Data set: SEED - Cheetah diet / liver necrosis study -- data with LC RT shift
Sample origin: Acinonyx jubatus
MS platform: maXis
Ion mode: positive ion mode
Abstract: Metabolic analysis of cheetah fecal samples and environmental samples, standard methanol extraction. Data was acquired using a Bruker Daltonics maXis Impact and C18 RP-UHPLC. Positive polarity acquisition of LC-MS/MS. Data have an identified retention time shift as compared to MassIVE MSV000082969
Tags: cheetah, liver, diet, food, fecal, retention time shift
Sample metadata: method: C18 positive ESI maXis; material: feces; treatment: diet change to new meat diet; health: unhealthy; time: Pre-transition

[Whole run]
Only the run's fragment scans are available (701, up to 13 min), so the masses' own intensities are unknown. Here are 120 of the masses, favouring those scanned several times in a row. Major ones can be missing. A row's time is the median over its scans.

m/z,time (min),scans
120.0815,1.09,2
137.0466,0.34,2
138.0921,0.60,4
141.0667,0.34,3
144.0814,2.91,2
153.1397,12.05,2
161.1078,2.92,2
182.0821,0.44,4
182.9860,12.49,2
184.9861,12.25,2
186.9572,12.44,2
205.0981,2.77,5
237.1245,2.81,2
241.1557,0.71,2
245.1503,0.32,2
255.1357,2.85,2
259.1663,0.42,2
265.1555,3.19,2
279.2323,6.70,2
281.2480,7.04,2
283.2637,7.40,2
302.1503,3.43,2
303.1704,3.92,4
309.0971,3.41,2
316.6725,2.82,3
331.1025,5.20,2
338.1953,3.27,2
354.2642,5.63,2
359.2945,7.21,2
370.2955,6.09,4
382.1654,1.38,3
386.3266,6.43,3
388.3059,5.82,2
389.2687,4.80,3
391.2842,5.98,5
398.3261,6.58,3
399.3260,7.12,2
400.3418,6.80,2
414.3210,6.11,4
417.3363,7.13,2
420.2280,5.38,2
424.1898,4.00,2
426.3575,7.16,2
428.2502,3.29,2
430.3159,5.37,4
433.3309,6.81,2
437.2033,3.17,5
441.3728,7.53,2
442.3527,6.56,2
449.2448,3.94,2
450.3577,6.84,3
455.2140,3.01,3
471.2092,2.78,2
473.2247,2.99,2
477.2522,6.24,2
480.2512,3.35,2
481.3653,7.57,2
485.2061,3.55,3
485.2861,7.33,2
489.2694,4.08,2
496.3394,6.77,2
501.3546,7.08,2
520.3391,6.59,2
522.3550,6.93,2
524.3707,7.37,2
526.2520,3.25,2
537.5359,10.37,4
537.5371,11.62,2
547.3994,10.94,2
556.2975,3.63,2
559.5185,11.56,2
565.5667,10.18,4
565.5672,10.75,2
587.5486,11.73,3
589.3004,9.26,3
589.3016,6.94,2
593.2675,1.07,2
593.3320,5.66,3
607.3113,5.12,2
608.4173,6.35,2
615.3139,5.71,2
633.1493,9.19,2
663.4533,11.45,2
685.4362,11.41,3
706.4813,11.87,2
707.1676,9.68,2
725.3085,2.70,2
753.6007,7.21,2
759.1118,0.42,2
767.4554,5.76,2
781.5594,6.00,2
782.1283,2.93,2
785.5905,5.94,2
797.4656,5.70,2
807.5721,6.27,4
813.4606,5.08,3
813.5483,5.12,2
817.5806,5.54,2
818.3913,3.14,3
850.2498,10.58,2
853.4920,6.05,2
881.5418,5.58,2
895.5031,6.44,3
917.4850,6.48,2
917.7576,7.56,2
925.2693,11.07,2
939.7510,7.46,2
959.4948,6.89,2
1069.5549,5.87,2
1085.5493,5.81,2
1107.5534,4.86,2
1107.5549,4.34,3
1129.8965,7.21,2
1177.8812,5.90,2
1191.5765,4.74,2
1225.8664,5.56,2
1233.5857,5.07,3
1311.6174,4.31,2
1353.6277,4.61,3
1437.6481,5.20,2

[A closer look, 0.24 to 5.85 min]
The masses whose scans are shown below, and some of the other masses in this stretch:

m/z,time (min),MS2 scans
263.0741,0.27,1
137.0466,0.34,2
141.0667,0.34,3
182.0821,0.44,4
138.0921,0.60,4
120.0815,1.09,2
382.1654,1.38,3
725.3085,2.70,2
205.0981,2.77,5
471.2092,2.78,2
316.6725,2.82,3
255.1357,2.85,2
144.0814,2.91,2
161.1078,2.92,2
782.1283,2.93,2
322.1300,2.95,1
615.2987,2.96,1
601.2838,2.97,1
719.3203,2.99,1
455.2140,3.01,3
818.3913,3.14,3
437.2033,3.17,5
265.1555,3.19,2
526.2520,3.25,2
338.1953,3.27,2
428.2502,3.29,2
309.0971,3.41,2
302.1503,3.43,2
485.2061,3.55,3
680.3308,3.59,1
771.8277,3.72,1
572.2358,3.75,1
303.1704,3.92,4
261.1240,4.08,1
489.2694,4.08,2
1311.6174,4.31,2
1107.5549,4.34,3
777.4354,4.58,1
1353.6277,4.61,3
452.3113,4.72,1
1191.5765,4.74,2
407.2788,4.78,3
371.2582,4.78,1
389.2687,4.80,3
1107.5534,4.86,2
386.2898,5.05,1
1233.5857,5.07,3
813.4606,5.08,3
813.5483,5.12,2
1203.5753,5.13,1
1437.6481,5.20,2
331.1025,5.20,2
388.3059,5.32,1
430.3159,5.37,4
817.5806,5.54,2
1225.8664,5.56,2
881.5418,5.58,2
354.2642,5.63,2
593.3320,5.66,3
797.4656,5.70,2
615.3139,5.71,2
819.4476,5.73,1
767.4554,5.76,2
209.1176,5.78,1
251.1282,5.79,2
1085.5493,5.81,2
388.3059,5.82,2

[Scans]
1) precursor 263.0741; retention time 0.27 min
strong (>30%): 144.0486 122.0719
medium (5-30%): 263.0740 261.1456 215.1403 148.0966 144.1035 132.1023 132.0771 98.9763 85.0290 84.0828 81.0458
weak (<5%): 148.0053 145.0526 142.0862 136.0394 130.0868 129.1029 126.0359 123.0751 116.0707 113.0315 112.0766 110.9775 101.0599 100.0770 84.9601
Low-mass fragments fit 85.0290 C4H5O2+, 81.0458 C4H5N2+. No formula scored well. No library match.

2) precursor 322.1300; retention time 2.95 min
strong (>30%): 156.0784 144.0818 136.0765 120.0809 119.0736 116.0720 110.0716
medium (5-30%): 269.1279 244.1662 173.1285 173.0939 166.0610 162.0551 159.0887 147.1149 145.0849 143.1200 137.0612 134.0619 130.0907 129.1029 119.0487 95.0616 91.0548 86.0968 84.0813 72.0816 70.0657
Low-mass fragments fit 144.0818 C10H10N+, 120.0809 C8H10N+, 116.0720 C5H10NO2+, 95.0616 C5H7N2+, 91.0548 C7H7+, 86.0968 C5H12N+, 84.0813 C5H10N+, 72.0816 C4H10N+, 70.0657 C4H8N+. Tentative formulas, best first: C17H16N5O2+ 0.32. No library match.

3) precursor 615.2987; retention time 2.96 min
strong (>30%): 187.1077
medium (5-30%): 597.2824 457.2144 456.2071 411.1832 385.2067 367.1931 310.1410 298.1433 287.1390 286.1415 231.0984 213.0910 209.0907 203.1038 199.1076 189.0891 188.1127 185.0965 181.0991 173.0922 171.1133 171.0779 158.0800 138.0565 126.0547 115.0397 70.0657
Low-mass fragments fit 138.0565 C7H8NO2+, 115.0397 C5H7O3+, 70.0657 C4H8N+. No formula scored well. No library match.

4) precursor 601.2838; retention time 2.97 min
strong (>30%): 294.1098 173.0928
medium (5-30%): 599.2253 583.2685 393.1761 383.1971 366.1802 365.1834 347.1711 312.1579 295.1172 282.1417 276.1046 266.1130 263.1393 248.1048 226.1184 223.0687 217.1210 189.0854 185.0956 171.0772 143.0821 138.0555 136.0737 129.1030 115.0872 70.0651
Low-mass fragments fit 115.0872 C5H11N2O+, 70.0651 C4H8N+. No formula scored well. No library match.

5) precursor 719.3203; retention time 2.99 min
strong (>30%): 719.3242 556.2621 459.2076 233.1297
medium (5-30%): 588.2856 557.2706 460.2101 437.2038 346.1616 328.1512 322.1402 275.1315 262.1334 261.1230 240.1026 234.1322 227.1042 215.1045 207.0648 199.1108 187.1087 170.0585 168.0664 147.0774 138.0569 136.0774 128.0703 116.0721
Mass differences fit C6H10O5 to 557.2706. Low-mass fragments fit 136.0774 C8H10NO+, 116.0721 C5H10NO2+. No formula scored well. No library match.

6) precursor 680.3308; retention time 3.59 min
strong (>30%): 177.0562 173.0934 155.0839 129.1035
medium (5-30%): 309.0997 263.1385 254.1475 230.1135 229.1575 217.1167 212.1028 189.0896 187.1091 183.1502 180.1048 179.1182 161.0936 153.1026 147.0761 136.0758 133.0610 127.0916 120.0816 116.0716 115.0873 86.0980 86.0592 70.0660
Low-mass fragments fit 147.0761 C5H11N2O3+, 129.1035 C6H13N2O+, 120.0816 C8H10N+, 116.0716 C5H10NO2+, 115.0873 C5H11N2O+, 86.0980 C5H12N+, 86.0592 C4H8NO+, 70.0660 C4H8N+. No formula scored well. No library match.

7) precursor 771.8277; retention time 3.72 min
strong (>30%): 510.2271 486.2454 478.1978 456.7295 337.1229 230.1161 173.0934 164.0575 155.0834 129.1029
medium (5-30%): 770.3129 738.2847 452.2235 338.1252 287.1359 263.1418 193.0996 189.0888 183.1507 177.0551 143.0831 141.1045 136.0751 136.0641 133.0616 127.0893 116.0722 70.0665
Low-mass fragments fit 116.0722 C5H10NO2+, 70.0665 C4H8N+. No formula scored well. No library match.

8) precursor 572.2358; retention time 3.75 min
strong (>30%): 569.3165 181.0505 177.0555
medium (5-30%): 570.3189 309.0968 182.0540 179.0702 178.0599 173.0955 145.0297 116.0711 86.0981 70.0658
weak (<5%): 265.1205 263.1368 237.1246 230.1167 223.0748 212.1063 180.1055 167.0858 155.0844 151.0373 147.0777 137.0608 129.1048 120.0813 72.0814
Low-mass fragments fit 116.0711 C5H10NO2+, 86.0981 C5H12N+, 70.0658 C4H8N+. No formula scored well. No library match.

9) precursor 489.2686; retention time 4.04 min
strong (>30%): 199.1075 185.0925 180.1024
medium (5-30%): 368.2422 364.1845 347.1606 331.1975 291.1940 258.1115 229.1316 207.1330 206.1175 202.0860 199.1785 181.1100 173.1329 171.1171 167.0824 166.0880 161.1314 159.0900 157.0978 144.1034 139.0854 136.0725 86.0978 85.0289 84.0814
Best ion formula, uncertain: C23H38N4NaO6+. Another ion of the same compound would help confirm this. (p = 0.67).
Annotated peaks:
- 364.1845 C16H27N3NaO5+
- 207.1330 C8H19N2O4+
- 185.0925 C8H13N2O3+
- 181.1100 C8H13N4O+
- 180.1024 C10H14NO2+
- 173.1329 C13H17+
- 171.1171 C13H15+
- 166.0880 C9H12NO2+
- 159.0900 C8H12N2Na+
- 157.0978 C7H13N2O2+
- 144.1034 C7H14NO2+
- 139.0854 C5H12N2NaO+
- 86.0978 C5H12N+
- 85.0289 C4H5O2+
- 84.0814 C5H10N+

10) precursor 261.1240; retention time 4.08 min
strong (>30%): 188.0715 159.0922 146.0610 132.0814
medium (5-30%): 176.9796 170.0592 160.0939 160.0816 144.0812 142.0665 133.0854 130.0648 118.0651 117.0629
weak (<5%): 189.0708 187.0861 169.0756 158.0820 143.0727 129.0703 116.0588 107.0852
[M+H]+ of C14H16N2O3; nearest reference C(=O)(O)C(Cc1c[nH]c2ccccc12)NC(=O)CC, or a close isomer.
Annotated peaks:
- 188.0715 C11H10NO2+
- 187.0861 C11H11N2O+
- 169.0756 C11H9N2+
- 159.0922 C10H11N2+
- 158.0820 C7H12NO3+
- 146.0610 C9H8NO+
- 144.0812 C10H10N+
- 142.0665 C10H8N+
- 132.0814 C9H10N+
- 130.0648 C9H8N+
- 118.0651 C8H8N+

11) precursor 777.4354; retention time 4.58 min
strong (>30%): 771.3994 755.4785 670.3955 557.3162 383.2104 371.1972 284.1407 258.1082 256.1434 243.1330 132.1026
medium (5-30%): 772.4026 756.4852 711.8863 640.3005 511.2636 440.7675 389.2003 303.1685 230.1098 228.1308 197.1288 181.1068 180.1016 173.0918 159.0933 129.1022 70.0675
No formula scored well. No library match.

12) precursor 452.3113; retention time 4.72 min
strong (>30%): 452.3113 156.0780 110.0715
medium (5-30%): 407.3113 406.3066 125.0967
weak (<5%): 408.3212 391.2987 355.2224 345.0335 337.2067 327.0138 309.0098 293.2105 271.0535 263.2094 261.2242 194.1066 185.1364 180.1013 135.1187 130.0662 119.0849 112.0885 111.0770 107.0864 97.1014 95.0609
C24H42N3O5+; most likely C24H41N3O5 as [M+H]+. No structure assigned. (p = 0.91).
Annotated peaks:
- 452.3113 C24H42N3O5+ (precursor)
- 408.3212 C23H42N3O3+
- 406.3066 C23H40N3O3+
- 391.2987 C23H39N2O3+
- 355.2224 C18H31N2O5+
- 261.2242 C18H29O+
- 180.1013 C10H14NO2+
- 156.0780 C6H10N3O2+
- 130.0662 C9H8N+
- 125.0967 C8H13O+
- 119.0849 C9H11+
- 110.0715 C5H8N3+
- 107.0864 C8H11+
- 97.1014 C7H13+
- 95.0609 C5H7N2+
Structure candidates for C24H41N3O5 [M+H]+, most likely first:
- O=C(O)CCCCCCCCCCCCCCCCC(=O)NC(Cc1cnc[nH]1)C(=O)O (in silico): 12%
- O=C(CCCCCCCC1OC1CCCCCCCCO)NC(Cc1cnc[nH]1)C(=O)O (in silico): 4%
- not listed: 84%

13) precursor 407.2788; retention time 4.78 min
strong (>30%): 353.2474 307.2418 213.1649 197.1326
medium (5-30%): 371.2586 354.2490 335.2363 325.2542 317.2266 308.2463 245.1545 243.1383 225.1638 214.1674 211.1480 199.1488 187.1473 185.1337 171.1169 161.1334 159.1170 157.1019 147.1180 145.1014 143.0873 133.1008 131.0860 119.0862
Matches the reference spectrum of 3-alpha-7-beta-12-keto. Formula C24H38O5, ion [M+H]+, structure CC(CCC(=O)O)C1CCC2C3C(O)CC4CC(O)CCC4(C)C3CC(=O)C12C.
Annotated peaks:
- 371.2586 C24H35O3+
- 353.2474 C24H33O2+
- 335.2363 C24H31O+
- 325.2542 C23H33O+
- 317.2266 C24H29+
- 307.2418 C23H31+
- 245.1545 C16H21O2+
- 213.1649 C16H21+
- 211.1480 C16H19+
- 199.1488 C15H19+
- 197.1326 C15H17+
- 187.1473 C14H19+
- 185.1337 C14H17+
- 171.1169 C13H15+
- 161.1334 C12H17+
- 159.1170 C12H15+
- 157.1019 C12H13+
- 147.1180 C11H15+
- 145.1014 C11H13+
- 143.0873 C11H11+
- 133.1008 C10H13+
- 131.0860 C10H11+
- 119.0862 C9H11+

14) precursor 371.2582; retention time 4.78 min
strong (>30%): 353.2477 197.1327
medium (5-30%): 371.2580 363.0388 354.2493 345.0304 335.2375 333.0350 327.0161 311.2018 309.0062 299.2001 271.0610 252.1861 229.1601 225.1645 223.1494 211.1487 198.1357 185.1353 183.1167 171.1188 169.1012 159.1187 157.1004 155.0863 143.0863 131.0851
Comes out with scan 13, and the two masses fit one molecule, C24H38O5, as [M+H]+ there and [M+H-2H2O]+ here. That would make the ion C24H35O3+.
Annotated peaks:
- 371.2580 C24H35O3+ (precursor)
- 353.2477 C24H33O2+
- 335.2375 C24H31O+
- 311.2018 C21H27O2+
- 299.2001 C20H27O2+
- 225.1645 C17H21+
- 211.1487 C16H19+
- 197.1327 C15H17+
- 183.1167 C14H15+
- 171.1188 C13H15+
- 169.1012 C13H13+
- 159.1187 C12H15+
- 157.1004 C12H13+
- 155.0863 C12H11+
- 143.0863 C11H11+
- 131.0851 C10H11+

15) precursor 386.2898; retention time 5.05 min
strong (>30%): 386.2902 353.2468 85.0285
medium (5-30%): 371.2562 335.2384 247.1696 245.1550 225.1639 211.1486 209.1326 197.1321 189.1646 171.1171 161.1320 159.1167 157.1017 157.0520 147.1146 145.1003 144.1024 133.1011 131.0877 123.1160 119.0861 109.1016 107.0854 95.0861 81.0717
Fragments are those of a acylcarnitine. Mass fits CAR 14:1;O, C21H39NO5, as [M+H]+. The places of the oxygens and of any double bond are not determined.
Annotated peaks:
- 386.2902 C21H40NO5+ (precursor)
- 211.1486 C16H19+
- 209.1326 C16H17+
- 197.1321 C15H17+
- 189.1646 C14H21+
- 171.1171 C13H15+
- 161.1320 C12H17+
- 159.1167 C12H15+
- 157.1017 C12H13+
- 144.1024 C7H14NO2+
- 133.1011 C10H13+
- 123.1160 C9H15+
- 119.0861 C9H11+
- 109.1016 C8H13+
- 107.0854 C8H11+
- 95.0861 C7H11+
- 85.0285 C4H5O2+

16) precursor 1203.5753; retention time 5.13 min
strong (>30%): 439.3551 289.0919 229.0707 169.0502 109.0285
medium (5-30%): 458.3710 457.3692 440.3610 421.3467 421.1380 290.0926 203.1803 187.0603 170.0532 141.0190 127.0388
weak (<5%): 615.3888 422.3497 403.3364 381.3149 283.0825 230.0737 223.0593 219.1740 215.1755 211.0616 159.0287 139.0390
Ion formula C58H91O26+; adduct and structure open. (p = 0.99).
Annotated peaks:
- 457.3692 C30H49O3+
- 439.3551 C30H47O2+
- 421.3467 C30H45O+
- 421.1380 C17H25O12+
- 403.3364 C30H43+
- 381.3149 C27H41O+
- 289.0919 C12H17O8+
- 229.0707 C10H13O6+
- 219.1740 C15H23O+
- 203.1803 C15H23+
- 187.0603 C8H11O5+
- 169.0502 C8H9O4+
- 159.0287 C6H7O5+
- 141.0190 C6H5O4+
- 139.0390 C7H7O3+
- 127.0388 C6H7O3+
- 109.0285 C6H5O2+

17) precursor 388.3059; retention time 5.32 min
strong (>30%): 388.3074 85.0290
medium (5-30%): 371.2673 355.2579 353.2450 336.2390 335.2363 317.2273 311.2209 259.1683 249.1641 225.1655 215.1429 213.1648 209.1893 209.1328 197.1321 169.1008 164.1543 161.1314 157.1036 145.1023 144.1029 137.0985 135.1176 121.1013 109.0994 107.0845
CAR 14:0;O, C21H41NO5, [M+H]+; acylcarnitine by its class-specific fragments. The places of the oxygens and of any double bond are not determined.
Annotated peaks:
- 388.3074 C21H42NO5+ (precursor)
- 311.2209 C18H31O4+
- 213.1648 C16H21+
- 209.1893 C14H25O+
- 209.1328 C16H17+
- 197.1321 C15H17+
- 169.1008 C13H13+
- 145.1023 C11H13+
- 144.1029 C7H14NO2+
- 135.1176 C10H15+
- 121.1013 C9H13+
- 85.0290 C4H5O2+

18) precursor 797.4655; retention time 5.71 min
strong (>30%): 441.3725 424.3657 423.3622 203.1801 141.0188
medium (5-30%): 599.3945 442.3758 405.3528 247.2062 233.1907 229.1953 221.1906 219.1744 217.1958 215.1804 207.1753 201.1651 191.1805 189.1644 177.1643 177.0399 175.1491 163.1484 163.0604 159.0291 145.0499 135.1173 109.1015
Tentatively Soyasaponin III, CC1(C)CC(O)C2(C)CCC3(C)C(=CCC4C5(C)CCC(OC6OC(C(=O)O)C(O)C(O)C6OC6OC(CO)C(O)C(O)C6O)C(C)(CO)C5CCC43C)C2C1 or a related isomer (C42H68O14, [M+H]+). (p = 0.69).
Annotated peaks:
- 599.3945 C36H55O7+
- 441.3725 C30H49O2+
- 423.3622 C30H47O+
- 405.3528 C30H45+
- 247.2062 C17H27O+
- 233.1907 C16H25O+
- 229.1953 C17H25+
- 221.1906 C15H25O+
- 219.1744 C15H23O+
- 217.1958 C16H25+
- 215.1804 C16H23+
- 207.1753 C14H23O+
- 203.1801 C15H23+
- 201.1651 C15H21+
- 191.1805 C14H23+
- 189.1644 C14H21+
- 177.1643 C13H21+
- 177.0399 C6H9O6+
- 175.1491 C13H19+
- 163.1484 C12H19+
- 163.0604 C6H11O5+
- 159.0291 C6H7O5+
- 145.0499 C6H9O4+
- 141.0188 C6H5O4+
- 135.1173 C10H15+
- 109.1015 C8H13+

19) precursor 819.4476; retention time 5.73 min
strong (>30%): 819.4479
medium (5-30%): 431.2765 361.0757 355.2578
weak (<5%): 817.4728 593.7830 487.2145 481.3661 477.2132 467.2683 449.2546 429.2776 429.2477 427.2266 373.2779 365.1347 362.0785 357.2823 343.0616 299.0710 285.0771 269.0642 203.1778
Elutes with scan 18, and the two masses fit one molecule, C42H68O14, as [M+H]+ there and [M+Na]+ here. Tentatively Soyasaponin III, CC1(C)CC(O)C2(C)CCC3(C)C(=CCC4C5(C)CCC(OC6OC(C(=O)O)C(O)C(O)C6OC6OC(CO)C(O)C(O)C6O)C(C)(CO)C5CCC43C)C2C1 or a related isomer (C42H68O14, [M+Na]+). (p = 0.52).
Annotated peaks:
- 819.4479 C42H68NaO14+ (precursor)
- 467.2683 C25H39O8+
- 373.2779 C24H37O3+
- 357.2823 C24H37O2+
- 285.0771 C16H13O5+

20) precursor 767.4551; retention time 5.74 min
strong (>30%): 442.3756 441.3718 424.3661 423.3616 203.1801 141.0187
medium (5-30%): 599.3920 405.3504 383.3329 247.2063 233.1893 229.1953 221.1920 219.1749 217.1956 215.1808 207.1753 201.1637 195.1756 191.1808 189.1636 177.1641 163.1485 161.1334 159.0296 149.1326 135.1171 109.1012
[M+H]+ of C41H66O13; probably Soyasaponin IV, CC1(C)CC(O)C2(C)CCC3(C)C(=CCC4C5(C)CCC(OC6OC(C(=O)O)C(O)C(O)C6OC6OCC(O)C(O)C6O)C(C)(CO)C5CCC43C)C2C1 or a near isomer. (p = 0.85).
Annotated peaks:
- 599.3920 C36H55O7+
- 441.3718 C30H49O2+
- 423.3616 C30H47O+
- 405.3504 C30H45+
- 383.3329 C27H43O+
- 247.2063 C17H27O+
- 233.1893 C16H25O+
- 229.1953 C17H25+
- 221.1920 C15H25O+
- 219.1749 C15H23O+
- 217.1956 C16H25+
- 215.1808 C16H23+
- 207.1753 C14H23O+
- 203.1801 C15H23+
- 201.1637 C15H21+
- 195.1756 C13H23O+
- 191.1808 C14H23+
- 189.1636 C14H21+
- 177.1641 C13H21+
- 163.1485 C12H19+
- 161.1334 C12H17+
- 159.0296 C6H7O5+
- 149.1326 C11H17+
- 141.0187 C6H5O4+
- 135.1171 C10H15+
- 109.1012 C8H13+
Structure candidates for C41H66O13 [M+H]+, most likely first:
- Soyasaponin IV, CC1(C)CC(O)C2(C)CCC3(C)C(=CCC4C5(C)CCC(OC6OC(C(=O)O)C(O)C(O)C6OC6OCC(O)C(O)C6O)C(C)(CO)C5CCC43C)C2C1: 31%
- CC1(C)CC(O)C2(C)CCC3(C)C(=CCC4C5(C)CCC(OC6OC(C(=O)O)C(O)C(O)C6OC6OC(CO)C(O)C6O)C(C)(CO)C5CCC43C)C2C1: 5%
- not listed: 64%

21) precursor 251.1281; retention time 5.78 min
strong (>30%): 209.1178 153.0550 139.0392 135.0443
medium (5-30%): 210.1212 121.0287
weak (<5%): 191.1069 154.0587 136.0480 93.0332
C14H19O4+; most likely C14H18O4 as [M+H]+. No structure assigned. (p = 0.79).
Annotated peaks:
- 209.1178 C12H17O3+
- 153.0550 C8H9O3+
- 139.0392 C7H7O3+
- 135.0443 C8H7O2+
- 121.0287 C7H5O2+

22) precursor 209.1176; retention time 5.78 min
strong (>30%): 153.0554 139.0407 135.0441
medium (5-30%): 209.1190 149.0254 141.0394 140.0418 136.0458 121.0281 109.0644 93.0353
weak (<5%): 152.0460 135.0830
C12H17O3+; most likely C12H16O3 as [M+H]+. No structure assigned. (p = 0.86).
Annotated peaks:
- 209.1190 C12H17O3+ (precursor)
- 153.0554 C8H9O3+
- 139.0407 C7H7O3+
- 135.0441 C8H7O2+
- 121.0281 C7H5O2+
- 109.0644 C7H9O+

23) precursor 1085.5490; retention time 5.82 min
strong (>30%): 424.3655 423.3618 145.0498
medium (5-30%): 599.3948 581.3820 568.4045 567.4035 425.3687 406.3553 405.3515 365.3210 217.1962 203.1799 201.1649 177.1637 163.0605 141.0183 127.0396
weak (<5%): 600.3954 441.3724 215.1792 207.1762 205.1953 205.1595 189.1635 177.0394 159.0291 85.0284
[M+H]+ of C54H84O22; probably CC1=C(O)C(=O)CC(OC2CC(C)(C)CC3C4=CCC5C6(C)CCC(OC7OC(C(=O)O)C(O)C(O)C7OC7OC(CO)C(O)C(O)C7OC7OC(CO)C(O)C(O)C7O)C(C)(CO)C6CCC5(C)C4(C)CCC23C)O1 or a near isomer. (p = 0.70).
Annotated peaks:
- 599.3948 C36H55O7+
- 423.3618 C30H47O+
- 405.3515 C30H45+
- 365.3210 C27H41+
- 217.1962 C16H25+
- 203.1799 C15H23+
- 201.1649 C15H21+
- 189.1635 C14H21+
- 177.1637 C13H21+
- 163.0605 C6H11O5+
- 159.0291 C6H7O5+
- 145.0498 C6H9O4+
- 141.0183 C6H5O4+
- 127.0396 C6H7O3+

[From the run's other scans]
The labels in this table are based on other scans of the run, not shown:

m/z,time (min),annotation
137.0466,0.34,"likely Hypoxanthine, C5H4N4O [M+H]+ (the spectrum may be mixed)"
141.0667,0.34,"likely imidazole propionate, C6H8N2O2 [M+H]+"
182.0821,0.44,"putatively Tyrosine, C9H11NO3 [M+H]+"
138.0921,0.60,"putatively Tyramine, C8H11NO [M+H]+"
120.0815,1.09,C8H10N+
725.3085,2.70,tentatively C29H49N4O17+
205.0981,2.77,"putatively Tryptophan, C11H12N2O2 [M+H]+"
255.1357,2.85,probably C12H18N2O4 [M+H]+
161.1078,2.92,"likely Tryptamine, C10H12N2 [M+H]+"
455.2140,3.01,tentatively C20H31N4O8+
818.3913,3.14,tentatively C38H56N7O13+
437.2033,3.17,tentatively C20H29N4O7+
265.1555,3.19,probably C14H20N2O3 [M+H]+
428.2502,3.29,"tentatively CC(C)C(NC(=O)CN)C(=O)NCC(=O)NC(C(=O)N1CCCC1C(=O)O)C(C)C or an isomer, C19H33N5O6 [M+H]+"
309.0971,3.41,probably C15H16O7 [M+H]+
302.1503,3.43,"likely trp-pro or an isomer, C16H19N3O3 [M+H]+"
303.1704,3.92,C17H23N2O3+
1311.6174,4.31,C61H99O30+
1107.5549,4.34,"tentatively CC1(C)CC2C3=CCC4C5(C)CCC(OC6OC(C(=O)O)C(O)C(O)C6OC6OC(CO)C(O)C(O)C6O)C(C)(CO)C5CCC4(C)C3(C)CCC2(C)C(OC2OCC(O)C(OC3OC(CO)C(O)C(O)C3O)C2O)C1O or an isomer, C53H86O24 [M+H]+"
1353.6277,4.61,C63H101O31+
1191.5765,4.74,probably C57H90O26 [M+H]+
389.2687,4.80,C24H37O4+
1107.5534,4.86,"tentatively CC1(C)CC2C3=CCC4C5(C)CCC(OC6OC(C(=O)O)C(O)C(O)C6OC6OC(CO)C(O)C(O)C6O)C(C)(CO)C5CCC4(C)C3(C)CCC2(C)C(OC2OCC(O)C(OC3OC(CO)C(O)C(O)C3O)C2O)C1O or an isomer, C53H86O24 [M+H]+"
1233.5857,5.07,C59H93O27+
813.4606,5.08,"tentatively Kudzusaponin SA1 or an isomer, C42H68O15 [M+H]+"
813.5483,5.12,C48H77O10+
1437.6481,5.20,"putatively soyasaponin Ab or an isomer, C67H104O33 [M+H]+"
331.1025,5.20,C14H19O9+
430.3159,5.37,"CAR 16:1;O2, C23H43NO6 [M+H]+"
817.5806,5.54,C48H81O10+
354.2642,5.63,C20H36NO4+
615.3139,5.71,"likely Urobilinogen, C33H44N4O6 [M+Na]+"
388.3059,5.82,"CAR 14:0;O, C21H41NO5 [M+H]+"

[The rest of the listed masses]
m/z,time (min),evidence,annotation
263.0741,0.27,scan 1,unlabelled
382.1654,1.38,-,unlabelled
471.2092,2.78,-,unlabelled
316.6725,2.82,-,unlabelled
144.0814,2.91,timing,probably [M+H-NH3]+ of the molecule that gives 161.1078 (likely Tryptamine)
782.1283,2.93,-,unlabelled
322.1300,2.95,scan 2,unlabelled
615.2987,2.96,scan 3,unlabelled
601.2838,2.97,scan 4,unlabelled
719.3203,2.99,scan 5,unlabelled
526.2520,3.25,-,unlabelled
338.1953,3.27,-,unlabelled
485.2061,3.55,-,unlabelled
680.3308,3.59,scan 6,unlabelled
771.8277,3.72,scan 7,unlabelled
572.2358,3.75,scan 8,unlabelled
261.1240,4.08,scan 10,"tentatively CCC(=O)NC(Cc1c[nH]c2ccccc12)C(=O)O or an isomer, C14H16N2O3 [M+H]+"
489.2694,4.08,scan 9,tentatively C23H38N4NaO6+
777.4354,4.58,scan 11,unlabelled
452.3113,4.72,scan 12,probably C24H41N3O5 [M+H]+
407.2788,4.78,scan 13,"putatively 3-alpha-7-beta-12-keto, C24H38O5 [M+H]+"
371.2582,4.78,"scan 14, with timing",probably [M+H-2H2O]+ of the molecule that gives 407.2788 (putatively 3-alpha-7-beta-12-keto)
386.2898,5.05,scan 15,"CAR 14:1;O, C21H39NO5 [M+H]+"
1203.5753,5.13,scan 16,C58H91O26+
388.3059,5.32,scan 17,"CAR 14:0;O, C21H41NO5 [M+H]+"
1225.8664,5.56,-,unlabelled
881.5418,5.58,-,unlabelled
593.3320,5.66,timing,probably [M+H]+ of the molecule that gives 615.3139 (likely Urobilinogen)
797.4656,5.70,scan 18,"tentatively Soyasaponin III or an isomer, C42H68O14 [M+H]+"
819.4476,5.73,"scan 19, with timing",probably [M+Na]+ of the molecule that gives 797.4656 (tentatively Soyasaponin III or an isomer)
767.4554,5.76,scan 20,"likely Soyasaponin IV or an isomer, C41H66O13 [M+H]+"
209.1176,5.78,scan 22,probably C12H16O3 [M+H]+
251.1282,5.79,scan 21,probably C14H18O4 [M+H]+
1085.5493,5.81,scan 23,"likely CC1=C(O)C(=O)CC(OC2CC(C)(C)CC3C4=CCC5C6(C)CCC(OC7OC(C(=O)O)C(O)C(O)C7OC7OC(CO)C(O)C(O)C7OC7OC(CO)C(O)C(O)C7O)C(C)(CO)C6CCC5(C)C4(C)CCC23C)O1 or an isomer, C54H84O22 [M+H]+"

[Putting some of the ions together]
- At 2.92 min, 2 masses probably come from one molecule, likely Tryptamine (C10H12N2): 161.1078 [M+H]+ and 144.0814 [M+H-NH3]+.
- At 4.78 min, 2 masses probably come from one molecule, putatively 3-alpha-7-beta-12-keto (C24H38O5): 407.2788 [M+H]+ and 371.2582 [M+H-2H2O]+.
- At 5.70 min, 2 masses probably come from one molecule, tentatively Soyasaponin III or an isomer (C42H68O14): 797.4656 [M+H]+ and 819.4476 [M+Na]+.
- At 5.71 min, 2 masses probably come from one molecule, likely Urobilinogen (C33H44N4O6): 615.3139 [M+Na]+ and 593.3320 [M+H]+.